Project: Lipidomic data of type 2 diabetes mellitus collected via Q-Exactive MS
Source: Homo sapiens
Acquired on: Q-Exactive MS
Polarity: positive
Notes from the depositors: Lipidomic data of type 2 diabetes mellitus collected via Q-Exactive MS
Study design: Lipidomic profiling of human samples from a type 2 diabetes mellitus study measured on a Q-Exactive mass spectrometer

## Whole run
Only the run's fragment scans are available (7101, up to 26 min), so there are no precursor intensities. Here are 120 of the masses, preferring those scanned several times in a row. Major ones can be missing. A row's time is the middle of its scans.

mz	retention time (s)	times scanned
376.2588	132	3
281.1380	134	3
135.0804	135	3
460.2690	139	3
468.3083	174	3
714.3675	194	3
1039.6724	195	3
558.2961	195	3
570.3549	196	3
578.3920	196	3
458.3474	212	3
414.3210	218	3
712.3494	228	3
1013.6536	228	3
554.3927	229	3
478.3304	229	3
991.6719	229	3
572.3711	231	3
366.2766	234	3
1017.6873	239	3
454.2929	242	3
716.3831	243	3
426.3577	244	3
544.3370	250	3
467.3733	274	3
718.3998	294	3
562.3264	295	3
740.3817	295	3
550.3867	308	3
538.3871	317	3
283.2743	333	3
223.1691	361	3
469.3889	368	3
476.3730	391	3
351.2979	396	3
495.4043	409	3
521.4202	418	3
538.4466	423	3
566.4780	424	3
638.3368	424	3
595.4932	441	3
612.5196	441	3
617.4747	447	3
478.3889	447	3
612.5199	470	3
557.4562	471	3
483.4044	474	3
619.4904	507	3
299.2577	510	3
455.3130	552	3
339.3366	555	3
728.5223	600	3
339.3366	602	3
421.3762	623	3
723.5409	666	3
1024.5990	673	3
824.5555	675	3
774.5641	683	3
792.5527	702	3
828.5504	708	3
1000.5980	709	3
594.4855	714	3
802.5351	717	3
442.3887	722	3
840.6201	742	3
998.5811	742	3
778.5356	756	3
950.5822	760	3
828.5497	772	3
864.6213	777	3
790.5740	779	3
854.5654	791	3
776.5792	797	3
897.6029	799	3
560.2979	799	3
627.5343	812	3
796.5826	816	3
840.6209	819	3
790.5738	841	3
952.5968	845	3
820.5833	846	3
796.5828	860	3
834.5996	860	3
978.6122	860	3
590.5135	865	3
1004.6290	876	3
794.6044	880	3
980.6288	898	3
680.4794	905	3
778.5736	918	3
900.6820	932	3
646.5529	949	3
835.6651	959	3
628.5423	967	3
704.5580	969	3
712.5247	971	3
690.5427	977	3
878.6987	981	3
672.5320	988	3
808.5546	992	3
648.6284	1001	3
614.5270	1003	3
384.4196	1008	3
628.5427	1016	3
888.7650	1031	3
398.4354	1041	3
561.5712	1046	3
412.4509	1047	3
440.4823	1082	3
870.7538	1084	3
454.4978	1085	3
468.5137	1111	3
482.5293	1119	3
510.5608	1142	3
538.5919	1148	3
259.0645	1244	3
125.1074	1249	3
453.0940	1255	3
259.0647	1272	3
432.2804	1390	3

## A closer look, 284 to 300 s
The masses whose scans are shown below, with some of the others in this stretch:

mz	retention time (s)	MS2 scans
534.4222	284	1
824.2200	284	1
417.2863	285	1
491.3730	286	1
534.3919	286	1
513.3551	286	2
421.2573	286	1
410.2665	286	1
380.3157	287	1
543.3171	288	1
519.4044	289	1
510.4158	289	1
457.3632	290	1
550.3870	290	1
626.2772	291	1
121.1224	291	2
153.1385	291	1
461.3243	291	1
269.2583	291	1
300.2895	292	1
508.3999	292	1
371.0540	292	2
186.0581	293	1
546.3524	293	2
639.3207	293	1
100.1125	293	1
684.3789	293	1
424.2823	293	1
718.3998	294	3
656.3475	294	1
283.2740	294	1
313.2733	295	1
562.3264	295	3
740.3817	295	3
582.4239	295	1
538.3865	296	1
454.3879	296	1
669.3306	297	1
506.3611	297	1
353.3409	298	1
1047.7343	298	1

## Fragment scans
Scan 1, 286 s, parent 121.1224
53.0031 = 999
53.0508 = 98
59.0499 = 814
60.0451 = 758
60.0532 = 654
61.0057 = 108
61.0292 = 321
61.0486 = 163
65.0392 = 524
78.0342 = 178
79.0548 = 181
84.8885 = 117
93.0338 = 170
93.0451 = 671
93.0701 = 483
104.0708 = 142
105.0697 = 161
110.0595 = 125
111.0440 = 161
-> Unknown.

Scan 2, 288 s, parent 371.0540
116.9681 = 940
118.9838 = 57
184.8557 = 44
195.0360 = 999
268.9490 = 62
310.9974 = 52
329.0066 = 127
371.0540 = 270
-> Reads as metal adduct ion.

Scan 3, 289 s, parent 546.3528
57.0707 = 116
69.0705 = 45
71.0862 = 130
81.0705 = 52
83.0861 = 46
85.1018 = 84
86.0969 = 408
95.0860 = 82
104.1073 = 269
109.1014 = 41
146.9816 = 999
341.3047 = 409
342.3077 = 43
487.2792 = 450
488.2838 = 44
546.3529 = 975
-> Ion C26H54NNaO7P+, likely [M+Na]+ of C26H54NO7P; structure open.
Peaks:
m/z 546.3529 C26H54NNaO7P+ precursor
m/z 487.2792 C23H45NaO7P+ loss of C3H9N
m/z 146.9816 C2H5NaO4P+
m/z 109.1014 C8H13+
m/z 104.1073 C5H14NO+
m/z 95.0860 C7H11+
m/z 86.0969 C5H12N+
m/z 85.1018 C6H13+
m/z 83.0861 C6H11+
m/z 81.0705 C6H9+
m/z 71.0862 C5H11+
m/z 69.0705 C5H9+
m/z 57.0707 C4H9+

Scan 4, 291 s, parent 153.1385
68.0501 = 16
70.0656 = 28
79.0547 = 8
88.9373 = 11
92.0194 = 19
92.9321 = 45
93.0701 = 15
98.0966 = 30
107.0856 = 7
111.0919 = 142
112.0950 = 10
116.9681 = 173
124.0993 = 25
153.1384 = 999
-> Composition C9H17N2+; not identified further.

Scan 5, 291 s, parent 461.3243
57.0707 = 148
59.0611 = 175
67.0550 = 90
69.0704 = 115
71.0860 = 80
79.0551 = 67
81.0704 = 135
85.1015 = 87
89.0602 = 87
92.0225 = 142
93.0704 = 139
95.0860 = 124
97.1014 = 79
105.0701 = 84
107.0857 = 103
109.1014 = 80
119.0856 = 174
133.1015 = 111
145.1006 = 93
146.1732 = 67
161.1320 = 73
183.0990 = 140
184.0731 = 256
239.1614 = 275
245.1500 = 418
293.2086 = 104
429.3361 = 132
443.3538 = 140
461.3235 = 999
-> Low-mass fragments fit 133.1015 C10H13+, 119.0856 C9H11+, 109.1014 C8H13+, 107.0857 C8H11+, 105.0701 C8H9+, 97.1014 C7H13+, 95.0860 C7H11+, 93.0704 C7H9+, 89.0602 C4H9O2+, 85.1015 C6H13+, 81.0704 C6H9+, 71.0860 C5H11+, 69.0704 C5H9+, 67.0550 C5H7+, 59.0611 C2H7N2+. Possible markers: 89.0602 (polyethylene glycol unit).

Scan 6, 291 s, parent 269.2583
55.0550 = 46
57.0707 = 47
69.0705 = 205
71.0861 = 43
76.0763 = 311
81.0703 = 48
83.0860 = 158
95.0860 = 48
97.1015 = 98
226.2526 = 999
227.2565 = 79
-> Tentative composition C16H33N2O+.
Peaks:
m/z 226.2526 C15H32N+ loss of HNCO
m/z 97.1015 C7H13+
m/z 95.0860 C7H11+
m/z 83.0860 C6H11+
m/z 81.0703 C6H9+
m/z 76.0763 C3H10NO+
m/z 71.0861 C5H11+
m/z 69.0705 C5H9+
m/z 57.0707 C4H9+
m/z 55.0550 C4H7+

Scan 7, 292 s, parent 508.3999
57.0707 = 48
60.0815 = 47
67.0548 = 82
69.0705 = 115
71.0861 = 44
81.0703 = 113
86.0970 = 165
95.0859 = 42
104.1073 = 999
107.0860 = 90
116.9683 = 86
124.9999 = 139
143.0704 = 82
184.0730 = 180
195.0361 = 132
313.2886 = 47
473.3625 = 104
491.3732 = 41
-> Tentative composition C30H54NO5+. Another ion of the same compound would help confirm this.
Peaks:
m/z 491.3732 C30H51O5+ loss of NH3
m/z 473.3625 C30H49O4+ loss of H2O + NH3
m/z 143.0704 C7H11O3+
m/z 107.0860 C8H11+
m/z 104.1073 C5H14NO+
m/z 95.0859 C7H11+
m/z 86.0970 C5H12N+
m/z 81.0703 C6H9+
m/z 71.0861 C5H11+
m/z 69.0705 C5H9+
m/z 67.0548 C5H7+
m/z 60.0815 C3H10N+
m/z 57.0707 C4H9+

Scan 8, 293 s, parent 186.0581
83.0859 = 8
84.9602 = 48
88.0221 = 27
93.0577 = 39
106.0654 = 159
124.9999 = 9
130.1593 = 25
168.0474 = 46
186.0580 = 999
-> Tentative composition C8H12NO2S+.
Peaks:
m/z 186.0580 C8H12NO2S+ precursor
m/z 168.0474 C8H10NOS+ loss of H2O
m/z 106.0654 C7H8N+ loss of CH4O2S
m/z 93.0577 C6H7N+•
m/z 88.0221 C3H6NS+ loss of C5H6O2
m/z 83.0859 C6H11+

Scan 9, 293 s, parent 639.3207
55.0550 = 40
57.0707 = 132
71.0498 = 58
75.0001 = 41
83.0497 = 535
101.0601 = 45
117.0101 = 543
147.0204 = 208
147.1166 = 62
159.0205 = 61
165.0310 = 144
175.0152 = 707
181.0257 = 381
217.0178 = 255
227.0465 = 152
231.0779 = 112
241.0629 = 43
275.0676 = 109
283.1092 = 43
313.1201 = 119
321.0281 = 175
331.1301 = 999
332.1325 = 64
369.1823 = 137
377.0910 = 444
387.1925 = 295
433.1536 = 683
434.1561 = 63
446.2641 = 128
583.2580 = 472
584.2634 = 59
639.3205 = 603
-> Low-mass fragments fit 83.0497 C5H7O+, 71.0498 C4H7O+.

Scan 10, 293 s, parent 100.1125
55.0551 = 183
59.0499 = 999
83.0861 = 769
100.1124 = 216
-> Composition C6H14N+; not identified further.

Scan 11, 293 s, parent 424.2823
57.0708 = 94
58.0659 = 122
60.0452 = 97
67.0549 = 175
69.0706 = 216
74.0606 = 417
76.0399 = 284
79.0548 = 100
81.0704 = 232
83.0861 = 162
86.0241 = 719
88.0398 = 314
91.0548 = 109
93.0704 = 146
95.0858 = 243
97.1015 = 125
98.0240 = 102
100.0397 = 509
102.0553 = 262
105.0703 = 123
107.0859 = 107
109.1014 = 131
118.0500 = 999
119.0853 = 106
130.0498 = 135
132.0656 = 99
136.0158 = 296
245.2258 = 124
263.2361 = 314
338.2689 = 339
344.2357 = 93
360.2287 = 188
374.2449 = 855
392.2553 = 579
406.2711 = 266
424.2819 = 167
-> Low-mass fragments fit 132.0656 C5H10NO3+, 130.0498 C5H8NO3+, 118.0500 C4H8NO3+, 109.1014 C8H13+, 107.0859 C8H11+, 105.0703 C8H9+, 102.0553 C4H8NO2+, 100.0397 C4H6NO2+, 98.0240 C4H4NO2+, 97.1015 C7H13+, 95.0858 C7H11+, 93.0704 C7H9+, 91.0548 C7H7+, 88.0398 C3H6NO2+, 86.0241 C3H4NO2+, 83.0861 C6H11+, 81.0704 C6H9+, 79.0548 C6H7+, 76.0399 C2H6NO2+, 74.0606 C3H8NO+, 69.0706 C5H9+, 67.0549 C5H7+.

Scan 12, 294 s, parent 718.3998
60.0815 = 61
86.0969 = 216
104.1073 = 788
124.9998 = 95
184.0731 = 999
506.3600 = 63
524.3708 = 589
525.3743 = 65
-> Low-mass fragments fit 104.1073 C5H14NO+, 86.0969 C5H12N+. Possible markers: 104.1073 (choline).

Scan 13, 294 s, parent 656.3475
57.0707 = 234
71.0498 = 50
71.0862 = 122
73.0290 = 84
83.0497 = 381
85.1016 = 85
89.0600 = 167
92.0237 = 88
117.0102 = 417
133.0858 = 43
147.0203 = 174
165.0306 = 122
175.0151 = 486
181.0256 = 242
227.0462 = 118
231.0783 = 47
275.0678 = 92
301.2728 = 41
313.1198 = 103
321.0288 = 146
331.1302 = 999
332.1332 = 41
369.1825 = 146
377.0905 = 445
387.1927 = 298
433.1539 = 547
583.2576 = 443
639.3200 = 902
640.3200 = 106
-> Low-mass fragments fit 89.0600 C4H9O2+, 85.1016 C6H13+, 83.0497 C5H7O+, 73.0290 C3H5O2+, 71.0862 C5H11+, 71.0498 C4H7O+. Possible markers: 89.0600 (polyethylene glycol unit).

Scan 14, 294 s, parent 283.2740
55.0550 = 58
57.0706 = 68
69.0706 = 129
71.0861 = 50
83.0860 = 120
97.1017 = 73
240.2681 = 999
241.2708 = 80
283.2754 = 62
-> Ion C17H35N2O+, likely [M+H]+ of C17H34N2O; structure open.

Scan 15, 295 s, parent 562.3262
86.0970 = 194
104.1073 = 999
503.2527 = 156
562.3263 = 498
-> Tentatively the lipid LPC 18:0 (C26H54NO7P, [M+K]+).
Peaks:
m/z 562.3263 C26H54KNO7P+ precursor
m/z 104.1073 C5H14NO+
m/z 86.0970 C5H12N+

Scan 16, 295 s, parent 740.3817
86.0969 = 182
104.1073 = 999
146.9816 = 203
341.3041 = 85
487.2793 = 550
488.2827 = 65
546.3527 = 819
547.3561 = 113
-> Low-mass fragments fit 104.1073 C5H14NO+, 86.0969 C5H12N+. Possible markers: 104.1073 (choline).

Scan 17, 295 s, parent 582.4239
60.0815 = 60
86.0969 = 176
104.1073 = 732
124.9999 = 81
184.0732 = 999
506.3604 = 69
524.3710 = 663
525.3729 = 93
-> Low-mass fragments fit 104.1073 C5H14NO+, 86.0969 C5H12N+, 60.0815 C3H10N+. Possible markers: 104.1073 (choline).

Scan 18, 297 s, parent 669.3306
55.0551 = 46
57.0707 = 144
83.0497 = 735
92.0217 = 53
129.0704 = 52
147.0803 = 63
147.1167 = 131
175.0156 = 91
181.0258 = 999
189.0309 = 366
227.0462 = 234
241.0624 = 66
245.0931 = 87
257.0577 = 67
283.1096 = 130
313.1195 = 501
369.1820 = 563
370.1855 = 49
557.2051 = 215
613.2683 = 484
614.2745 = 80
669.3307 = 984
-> Ion C34H55O9P2+, likely [M+H]+ of C34H54O9P2; structure open.
Possible structures for C34H54O9P2 [M+H]+ (probability):
COP(=O)(OCC1(CO)COP(=O)(Oc2ccc(C(C)(C)C)cc2C(C)(C)C)OC1)Oc1ccc(C(C)(C)C)cc1C(C)(C)C (in silico) (0.19)
none of these (0.81)
Peaks:
m/z 669.3307 C34H55O9P2+ precursor
m/z 283.1096 C14H20O4P+
m/z 257.0577 C11H14O5P+
m/z 241.0624 C11H14O4P+
m/z 189.0309 C7H10O4P+
m/z 181.0258 C5H10O5P+
m/z 175.0156 C6H8O4P+
m/z 147.1167 C11H15+
m/z 147.0803 C10H11O+
m/z 129.0704 C10H9+
m/z 83.0497 C5H7O+
m/z 57.0707 C4H9+
m/z 55.0551 C4H7+

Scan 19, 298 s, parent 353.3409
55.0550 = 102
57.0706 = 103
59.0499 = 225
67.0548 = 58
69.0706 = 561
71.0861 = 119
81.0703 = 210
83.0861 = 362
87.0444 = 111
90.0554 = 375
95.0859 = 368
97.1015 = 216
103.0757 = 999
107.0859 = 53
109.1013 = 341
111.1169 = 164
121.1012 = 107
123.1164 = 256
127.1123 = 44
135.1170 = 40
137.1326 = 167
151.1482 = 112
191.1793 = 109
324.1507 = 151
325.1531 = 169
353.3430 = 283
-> Ion C23H45O2+, likely [M+H]+ of C23H44O2; structure open.
Peaks:
m/z 353.3430 C23H45O2+ precursor
m/z 191.1793 C14H23+
m/z 151.1482 C11H19+
m/z 137.1326 C10H17+
m/z 135.1170 C10H15+
m/z 127.1123 C8H15O+
m/z 123.1164 C9H15+
m/z 121.1012 C9H13+
m/z 111.1169 C8H15+
m/z 109.1013 C8H13+
m/z 107.0859 C8H11+
m/z 103.0757 C5H11O2+
m/z 97.1015 C7H13+
m/z 95.0859 C7H11+
m/z 87.0444 C4H7O2+
m/z 83.0861 C6H11+
m/z 81.0703 C6H9+
m/z 71.0861 C5H11+
m/z 69.0706 C5H9+
m/z 67.0548 C5H7+
m/z 59.0499 C3H7O+
m/z 57.0706 C4H9+
m/z 55.0550 C4H7+

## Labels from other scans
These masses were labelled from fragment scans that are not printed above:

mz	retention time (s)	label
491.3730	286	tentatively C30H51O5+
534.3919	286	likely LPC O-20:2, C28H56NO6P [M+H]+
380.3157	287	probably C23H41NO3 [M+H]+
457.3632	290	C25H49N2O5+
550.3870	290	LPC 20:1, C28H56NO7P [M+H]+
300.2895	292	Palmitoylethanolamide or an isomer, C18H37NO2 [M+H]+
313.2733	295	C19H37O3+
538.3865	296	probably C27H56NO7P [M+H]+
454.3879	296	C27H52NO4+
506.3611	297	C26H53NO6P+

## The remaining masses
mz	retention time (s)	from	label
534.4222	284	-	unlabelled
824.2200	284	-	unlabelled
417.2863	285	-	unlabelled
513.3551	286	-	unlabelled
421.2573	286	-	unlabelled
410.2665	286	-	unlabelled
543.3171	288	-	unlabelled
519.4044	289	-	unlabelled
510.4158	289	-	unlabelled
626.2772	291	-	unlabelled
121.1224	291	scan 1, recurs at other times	unlabelled (perhaps background, or a peak's tail)
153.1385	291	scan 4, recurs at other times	probably C9H17N2+ (perhaps background, or a peak's tail)
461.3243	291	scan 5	unlabelled
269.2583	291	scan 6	tentatively C16H33N2O+
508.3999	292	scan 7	tentatively C30H54NO5+
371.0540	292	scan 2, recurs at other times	probably a metal adduct ion (perhaps background, or a peak's tail)
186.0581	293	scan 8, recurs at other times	tentatively C8H12NO2S+ (perhaps background, or a peak's tail)
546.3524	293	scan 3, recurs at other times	probably C26H54NO7P [M+Na]+ (perhaps background, or a peak's tail)
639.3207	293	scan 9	unlabelled
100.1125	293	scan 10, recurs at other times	probably C6H14N+ (perhaps background, or a peak's tail)
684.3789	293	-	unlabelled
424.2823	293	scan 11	unlabelled
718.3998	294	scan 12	unlabelled
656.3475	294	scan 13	unlabelled
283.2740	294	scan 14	probably C17H34N2O [M+H]+
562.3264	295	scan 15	tentatively LPC 18:0, C26H54NO7P [M+K]+
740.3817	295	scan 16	unlabelled
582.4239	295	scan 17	unlabelled
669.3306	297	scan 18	probably C34H54O9P2 [M+H]+
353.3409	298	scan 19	probably C23H44O2 [M+H]+
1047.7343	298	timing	probably [2M+H]+ of the molecule that gives 562.3264 (tentatively LPC 18:0)

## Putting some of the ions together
- At 295 s, 2 masses probably come from one molecule, tentatively LPC 18:0 (C26H54NO7P): 562.3264 [M+K]+ and 1047.7343 [2M+H]+.